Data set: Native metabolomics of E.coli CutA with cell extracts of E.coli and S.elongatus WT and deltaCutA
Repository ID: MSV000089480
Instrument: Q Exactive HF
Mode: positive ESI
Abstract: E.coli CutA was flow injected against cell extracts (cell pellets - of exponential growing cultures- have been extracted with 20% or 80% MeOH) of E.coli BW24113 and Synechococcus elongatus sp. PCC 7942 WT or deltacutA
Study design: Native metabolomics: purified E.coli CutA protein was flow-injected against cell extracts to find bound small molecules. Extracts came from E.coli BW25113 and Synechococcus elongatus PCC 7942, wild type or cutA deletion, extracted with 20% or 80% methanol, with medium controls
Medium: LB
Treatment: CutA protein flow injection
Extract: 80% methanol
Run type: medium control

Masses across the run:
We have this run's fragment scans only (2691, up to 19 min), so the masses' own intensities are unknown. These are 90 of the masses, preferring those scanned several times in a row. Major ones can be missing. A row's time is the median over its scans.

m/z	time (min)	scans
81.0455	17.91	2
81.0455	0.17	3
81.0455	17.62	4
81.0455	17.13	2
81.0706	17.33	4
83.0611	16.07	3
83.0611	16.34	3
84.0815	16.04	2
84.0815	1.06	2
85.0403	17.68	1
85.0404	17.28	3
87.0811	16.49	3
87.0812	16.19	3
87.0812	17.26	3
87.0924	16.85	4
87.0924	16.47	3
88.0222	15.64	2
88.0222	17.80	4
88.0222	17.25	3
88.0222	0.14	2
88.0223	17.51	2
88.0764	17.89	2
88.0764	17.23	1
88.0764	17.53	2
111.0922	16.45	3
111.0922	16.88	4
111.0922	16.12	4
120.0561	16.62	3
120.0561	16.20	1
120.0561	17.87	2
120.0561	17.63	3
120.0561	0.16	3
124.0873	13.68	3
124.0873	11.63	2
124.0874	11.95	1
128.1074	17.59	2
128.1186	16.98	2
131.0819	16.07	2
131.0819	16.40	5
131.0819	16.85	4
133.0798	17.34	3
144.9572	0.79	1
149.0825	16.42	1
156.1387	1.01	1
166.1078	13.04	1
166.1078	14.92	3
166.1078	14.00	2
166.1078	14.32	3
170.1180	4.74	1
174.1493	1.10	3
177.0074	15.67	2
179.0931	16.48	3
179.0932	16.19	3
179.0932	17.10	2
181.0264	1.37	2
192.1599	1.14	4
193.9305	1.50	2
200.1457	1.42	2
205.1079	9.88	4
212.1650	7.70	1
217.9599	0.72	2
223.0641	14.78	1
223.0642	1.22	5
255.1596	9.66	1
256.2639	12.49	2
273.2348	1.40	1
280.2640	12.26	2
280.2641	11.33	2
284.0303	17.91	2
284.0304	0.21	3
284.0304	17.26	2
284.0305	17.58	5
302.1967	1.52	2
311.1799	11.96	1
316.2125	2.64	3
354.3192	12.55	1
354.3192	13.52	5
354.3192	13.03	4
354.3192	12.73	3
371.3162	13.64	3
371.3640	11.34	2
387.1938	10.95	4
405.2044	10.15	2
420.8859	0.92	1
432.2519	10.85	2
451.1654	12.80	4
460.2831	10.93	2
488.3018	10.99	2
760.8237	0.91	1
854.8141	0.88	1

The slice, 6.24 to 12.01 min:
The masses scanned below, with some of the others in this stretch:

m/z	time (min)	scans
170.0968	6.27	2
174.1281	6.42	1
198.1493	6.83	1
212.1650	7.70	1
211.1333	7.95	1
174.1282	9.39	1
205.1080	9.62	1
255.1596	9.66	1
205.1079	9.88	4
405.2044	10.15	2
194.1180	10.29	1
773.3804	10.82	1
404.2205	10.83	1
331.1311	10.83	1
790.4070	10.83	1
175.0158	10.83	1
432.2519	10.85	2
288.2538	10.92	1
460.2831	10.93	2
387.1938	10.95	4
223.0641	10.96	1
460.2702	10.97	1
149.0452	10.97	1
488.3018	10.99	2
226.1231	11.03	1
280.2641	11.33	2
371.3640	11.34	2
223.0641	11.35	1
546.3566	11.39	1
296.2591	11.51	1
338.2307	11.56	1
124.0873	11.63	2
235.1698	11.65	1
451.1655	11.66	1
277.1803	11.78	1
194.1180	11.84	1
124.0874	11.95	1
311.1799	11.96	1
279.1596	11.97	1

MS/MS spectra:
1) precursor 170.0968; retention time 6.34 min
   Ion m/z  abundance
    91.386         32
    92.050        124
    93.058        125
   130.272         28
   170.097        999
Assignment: The ion is C12H12N+. Confidence 1.00.
Fragment ions: 92.050: C6H6N+; 93.058: C6H7N+•; 170.097: C12H12N+ (precursor)

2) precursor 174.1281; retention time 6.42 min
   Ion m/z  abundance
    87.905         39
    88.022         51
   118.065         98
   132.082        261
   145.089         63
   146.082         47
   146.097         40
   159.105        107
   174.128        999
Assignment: [M+H]+ of C12H15N; probably 2,2,4-Trimethyl-1,2-dihydroquinoline, CC1=CC(C)(C)Nc2ccccc21 or a near isomer. Confidence 0.85. Likely class: Quinolines and derivatives.
Fragment ions: 118.065: C8H8N+; 132.082: C9H10N+; 145.089: C10H11N+•; 146.097: C10H12N+; 159.105: C11H13N+•; 174.128: C12H16N+ (precursor)
Chance of each structure for C12H15N [M+H]+: 0.45 2,2,4-Trimethyl-1,2-dihydroquinoline, CC1=CC(C)(C)Nc2ccccc21; 0.55 other

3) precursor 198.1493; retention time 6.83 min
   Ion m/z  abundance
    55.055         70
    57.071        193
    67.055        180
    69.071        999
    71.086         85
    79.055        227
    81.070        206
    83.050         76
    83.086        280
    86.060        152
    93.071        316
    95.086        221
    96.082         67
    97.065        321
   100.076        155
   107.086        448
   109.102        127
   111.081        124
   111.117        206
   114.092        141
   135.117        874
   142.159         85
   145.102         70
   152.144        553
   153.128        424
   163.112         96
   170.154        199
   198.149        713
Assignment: The ion is C11H20NO2+. Confidence 1.00.
Fragment ions: 55.055: C4H7+; 57.071: C4H9+; 67.055: C5H7+; 69.071: C5H9+; 71.086: C5H11+; 79.055: C6H7+; 81.070: C6H9+; 83.050: C5H7O+; 83.086: C6H11+; 86.060: C4H8NO+; 93.071: C7H9+; 95.086: C7H11+; 96.082: C6H10N+; 97.065: C6H9O+; 100.076: C5H10NO+; 107.086: C8H11+; 109.102: C8H13+; 111.081: C7H11O+; 111.117: C8H15+; 114.092: C6H12NO+; 135.117: C10H15+; 142.159: C9H20N+; 145.102: C11H13+; 152.144: C10H18N+; 153.128: C10H17O+; 163.112: C11H15O+; 170.154: C10H20NO+; 198.149: C11H20NO2+ (precursor)

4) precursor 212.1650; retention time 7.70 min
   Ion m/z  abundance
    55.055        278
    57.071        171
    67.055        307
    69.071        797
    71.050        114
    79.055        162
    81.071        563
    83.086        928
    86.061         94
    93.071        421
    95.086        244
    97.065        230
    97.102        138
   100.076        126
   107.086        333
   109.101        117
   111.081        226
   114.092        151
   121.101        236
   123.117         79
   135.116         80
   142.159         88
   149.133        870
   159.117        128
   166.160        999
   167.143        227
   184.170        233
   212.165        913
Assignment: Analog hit: Dodecanedioic acid | O=C(O)CCCCCCCCCCC(=O)O | [M+H-H2O]+ | delta -0.9840 | +HN -O. That gives C12H22NO2+. Most simply O replaced by NH (such as acid to amide), position undetermined. Treat the relationship as a lead only.
Fragment ions: 55.055: C4H7+; 57.071: C4H9+; 67.055: C5H7+; 69.071: C5H9+; 71.050: C4H7O+; 79.055: C6H7+; 81.071: C6H9+; 83.086: C6H11+; 93.071: C7H9+; 95.086: C7H11+; 97.065: C6H9O+; 97.102: C7H13+; 107.086: C8H11+; 109.101: C8H13+; 111.081: C7H11O+; 114.092: C6H12NO+; 121.101: C9H13+; 123.117: C9H15+; 149.133: C11H17+; 159.117: C12H15+; 166.160: C11H20N+; 212.165: C12H22NO2+ (precursor)

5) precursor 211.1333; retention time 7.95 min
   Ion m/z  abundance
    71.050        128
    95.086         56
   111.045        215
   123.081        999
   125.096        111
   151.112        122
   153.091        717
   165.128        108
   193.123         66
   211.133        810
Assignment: The ion is C12H19O3+. Confidence 1.00.
Fragment ions: 71.050: C4H7O+; 95.086: C7H11+; 111.045: C6H7O2+; 123.081: C8H11O+; 125.096: C8H13O+; 151.112: C10H15O+; 153.091: C9H13O2+; 165.128: C11H17O+; 193.123: C12H17O2+; 211.133: C12H19O3+ (precursor)

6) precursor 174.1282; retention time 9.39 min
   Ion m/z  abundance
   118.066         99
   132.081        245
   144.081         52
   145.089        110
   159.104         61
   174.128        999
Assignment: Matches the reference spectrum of 2,2,4-Trimethyl-1,2-dihydroquinoline. Formula C12H15N, ion [M+H]+, structure CC1=CC(C)(C)Nc2ccccc21.
Fragment ions: 118.066: C8H8N+; 132.081: C9H10N+; 144.081: C10H10N+; 145.089: C10H11N+•; 174.128: C12H16N+ (precursor)

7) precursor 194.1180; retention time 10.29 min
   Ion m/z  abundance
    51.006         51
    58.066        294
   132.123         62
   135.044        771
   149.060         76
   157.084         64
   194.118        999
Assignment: Likely formula C11H15NO2 ([M+H]+, ion C11H16NO2+). Confidence 0.94.
Fragment ions: 58.066: C3H8N+; 135.044: C8H7O2+; 149.060: C9H9O2+; 194.118: C11H16NO2+ (precursor)
Chance of each structure for C11H15NO2 [M+H]+: 0.13 1,3-Benzodioxolylbutanamine, CCC(N)Cc1ccc2c(c1)OCO2; 0.04 CNC(C)Cc1cccc(C(=O)O)c1 (in silico); 0.03 3-[[ethyl(methyl)amino]methyl]benzoic acid, CCN(C)Cc1cccc(C(=O)O)c1; 0.80 other

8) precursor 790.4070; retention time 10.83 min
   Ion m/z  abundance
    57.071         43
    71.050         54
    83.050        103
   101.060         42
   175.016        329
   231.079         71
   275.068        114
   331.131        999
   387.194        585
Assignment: Low-mass fragments fit 83.050 C5H7O+, 71.050 C4H7O+.

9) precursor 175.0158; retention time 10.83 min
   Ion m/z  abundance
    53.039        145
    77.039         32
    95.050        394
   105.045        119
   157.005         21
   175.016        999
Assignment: [M+H]+, C6H7O4P, O=P(O)(O)Oc1ccccc1, Phenylphosphoric acid [level 2] Regioisomers cannot be ruled out by MS2. (Organic phosphoric acids and derivatives).
Fragment ions: 53.039: C4H5+; 77.039: C6H5+ phenyl; 95.050: C6H7O+ (*Oc1ccccc1); 157.005: C6H6O3P+; 175.016: C6H8O4P+ (precursor)

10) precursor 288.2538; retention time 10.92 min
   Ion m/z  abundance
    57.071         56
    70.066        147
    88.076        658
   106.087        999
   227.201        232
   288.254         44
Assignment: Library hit: Lauryl diethanolamide; C16H33NO3; [M+H]+; CCCCCCCCCCCC(=O)N(CCO)CCO. The spectrum does not place double bonds or branches.
Fragment ions: 57.071: C4H9+; 70.066: C4H8N+; 88.076: C4H10NO+; 106.087: C4H12NO2+; 227.201: C14H27O2+; 288.254: C16H34NO3+ (precursor)

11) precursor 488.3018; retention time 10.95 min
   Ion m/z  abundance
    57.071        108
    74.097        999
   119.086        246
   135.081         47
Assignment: The ion is best explained as C28H42NO6+.
Fragment ions: 57.071: C4H9+; 74.097: C4H12N+; 119.086: C9H11+; 135.081: C9H11O+

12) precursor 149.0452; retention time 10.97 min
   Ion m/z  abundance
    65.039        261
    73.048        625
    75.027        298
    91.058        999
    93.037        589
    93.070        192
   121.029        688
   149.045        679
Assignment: No confident match or formula.

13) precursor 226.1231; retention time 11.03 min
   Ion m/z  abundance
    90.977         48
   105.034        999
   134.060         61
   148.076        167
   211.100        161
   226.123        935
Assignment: Likely [4-(dimethylamino)phenyl]-phenylmethanone, CN(C)c1ccc(C(=O)c2ccccc2)cc1 (C15H15NO, [M+H]+). Confidence 0.71. Likely class: Benzene and substituted derivatives.
Fragment ions: 105.034: C7H5O+ benzoyl; 134.060: C8H8NO+; 148.076: C9H10NO+ (*C(=O)c1ccc(N(C)C)cc1); 211.100: C14H13NO+•; 226.123: C15H16NO+ (precursor)
Chance of each structure for C15H15NO [M+H]+: 0.71 [4-(dimethylamino)phenyl]-phenylmethanone, CN(C)c1ccc(C(=O)c2ccccc2)cc1; 0.29 other

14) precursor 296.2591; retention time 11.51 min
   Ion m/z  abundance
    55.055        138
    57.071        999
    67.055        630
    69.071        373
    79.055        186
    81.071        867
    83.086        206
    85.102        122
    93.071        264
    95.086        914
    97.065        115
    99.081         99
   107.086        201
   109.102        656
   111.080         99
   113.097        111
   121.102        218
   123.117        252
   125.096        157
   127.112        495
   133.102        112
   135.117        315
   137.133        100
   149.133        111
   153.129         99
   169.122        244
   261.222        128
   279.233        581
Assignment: The ion is C18H34NO2+. Confidence 1.00.
Fragment ions: 55.055: C4H7+; 57.071: C4H9+; 67.055: C5H7+; 69.071: C5H9+; 79.055: C6H7+; 81.071: C6H9+; 83.086: C6H11+; 85.102: C6H13+; 93.071: C7H9+; 95.086: C7H11+; 97.065: C6H9O+; 99.081: C6H11O+; 107.086: C8H11+; 109.102: C8H13+; 111.080: C7H11O+; 113.097: C7H13O+; 121.102: C9H13+; 123.117: C9H15+; 125.096: C8H13O+; 127.112: C8H15O+; 133.102: C10H13+; 135.117: C10H15+; 137.133: C10H17+; 149.133: C11H17+; 153.129: C10H17O+; 169.122: C10H17O2+; 261.222: C18H29O+; 279.233: C18H31O2+

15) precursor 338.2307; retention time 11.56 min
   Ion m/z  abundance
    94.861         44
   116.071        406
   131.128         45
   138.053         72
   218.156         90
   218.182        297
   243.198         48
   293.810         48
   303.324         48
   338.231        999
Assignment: The ion is C17H33NNaO4+. This ion alone may not settle the call.

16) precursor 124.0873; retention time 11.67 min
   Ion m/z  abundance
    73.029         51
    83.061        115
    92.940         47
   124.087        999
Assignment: The ion is C6H10N3+. Confidence 0.98.
Fragment ions: 83.061: C4H7N2+; 124.087: C6H10N3+ (precursor)

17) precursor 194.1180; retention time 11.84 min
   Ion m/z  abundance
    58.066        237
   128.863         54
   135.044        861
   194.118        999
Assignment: Likely formula C11H15NO2 ([M+H]+, ion C11H16NO2+). Confidence 0.92.
Fragment ions: 58.066: C3H8N+; 135.044: C8H7O2+; 194.118: C11H16NO2+ (precursor)
Chance of each structure for C11H15NO2 [M+H]+: 0.13 1,3-Benzodioxolylbutanamine, CCC(N)Cc1ccc2c(c1)OCO2; 0.07 CNC(C)Cc1cccc(C(=O)O)c1 (in silico); 0.05 3-[[ethyl(methyl)amino]methyl]benzoic acid, CCN(C)Cc1cccc(C(=O)O)c1; 0.75 other

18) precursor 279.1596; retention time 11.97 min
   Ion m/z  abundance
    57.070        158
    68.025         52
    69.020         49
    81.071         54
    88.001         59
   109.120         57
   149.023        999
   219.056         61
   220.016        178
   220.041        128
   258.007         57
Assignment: Tentatively Dibutyl phthalate, CCCCOC(=O)c1ccccc1C(=O)OCCCC or a related isomer (C16H22O4, [M+H]+). Confidence 0.56. Likely class: Benzene and substituted derivatives.
Fragment ions: 57.070: C4H9+; 81.071: C6H9+; 149.023: C8H5O3+

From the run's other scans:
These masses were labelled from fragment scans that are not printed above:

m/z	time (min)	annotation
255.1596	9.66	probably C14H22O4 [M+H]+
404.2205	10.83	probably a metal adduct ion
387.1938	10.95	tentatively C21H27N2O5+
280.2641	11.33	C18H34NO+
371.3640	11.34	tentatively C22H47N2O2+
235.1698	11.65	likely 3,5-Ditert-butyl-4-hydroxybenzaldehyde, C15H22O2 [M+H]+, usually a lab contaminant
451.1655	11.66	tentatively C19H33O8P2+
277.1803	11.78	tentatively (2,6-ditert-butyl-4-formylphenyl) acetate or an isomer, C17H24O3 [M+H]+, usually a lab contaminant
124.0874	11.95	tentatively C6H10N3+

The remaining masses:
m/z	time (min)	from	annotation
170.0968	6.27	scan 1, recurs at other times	C12H12N+ (perhaps background, or a peak's tail)
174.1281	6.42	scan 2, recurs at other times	likely 2,2,4-Trimethyl-1,2-dihydroquinoline or an isomer, C12H15N [M+H]+, usually a lab contaminant (perhaps background, or a peak's tail)
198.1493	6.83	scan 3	C11H20NO2+
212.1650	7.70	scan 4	C12H22NO2+
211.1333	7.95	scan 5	C12H19O3+
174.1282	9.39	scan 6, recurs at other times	putatively 2,2,4-Trimethyl-1,2-dihydroquinoline, C12H15N [M+H]+, usually a lab contaminant (perhaps background, or a peak's tail)
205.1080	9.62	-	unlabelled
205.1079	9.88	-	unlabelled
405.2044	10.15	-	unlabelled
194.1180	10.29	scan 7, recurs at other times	probably C11H15NO2 [M+H]+ (perhaps background, or a peak's tail)
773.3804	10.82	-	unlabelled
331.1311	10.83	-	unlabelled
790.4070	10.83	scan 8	unlabelled
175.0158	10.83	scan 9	putatively Phenylphosphoric acid, C6H7O4P [M+H]+
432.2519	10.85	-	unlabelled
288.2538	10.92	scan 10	putatively Lauryl diethanolamide or an isomer, C16H33NO3 [M+H]+, usually a lab contaminant
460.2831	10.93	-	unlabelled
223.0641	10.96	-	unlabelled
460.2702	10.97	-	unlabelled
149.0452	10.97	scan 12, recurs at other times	unlabelled (perhaps background, or a peak's tail)
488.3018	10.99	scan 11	C28H42NO6+
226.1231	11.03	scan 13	likely [4-(dimethylamino)phenyl]-phenylmethanone, C15H15NO [M+H]+, usually a lab contaminant
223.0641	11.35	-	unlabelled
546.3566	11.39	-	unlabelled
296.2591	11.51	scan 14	C18H34NO2+
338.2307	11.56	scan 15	probably C17H33NNaO4+
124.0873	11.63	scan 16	C6H10N3+
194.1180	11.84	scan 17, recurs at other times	probably C11H15NO2 [M+H]+ (perhaps background, or a peak's tail)
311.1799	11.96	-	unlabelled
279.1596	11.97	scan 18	tentatively Dibutyl phthalate or an isomer, C16H22O4 [M+H]+, usually a lab contaminant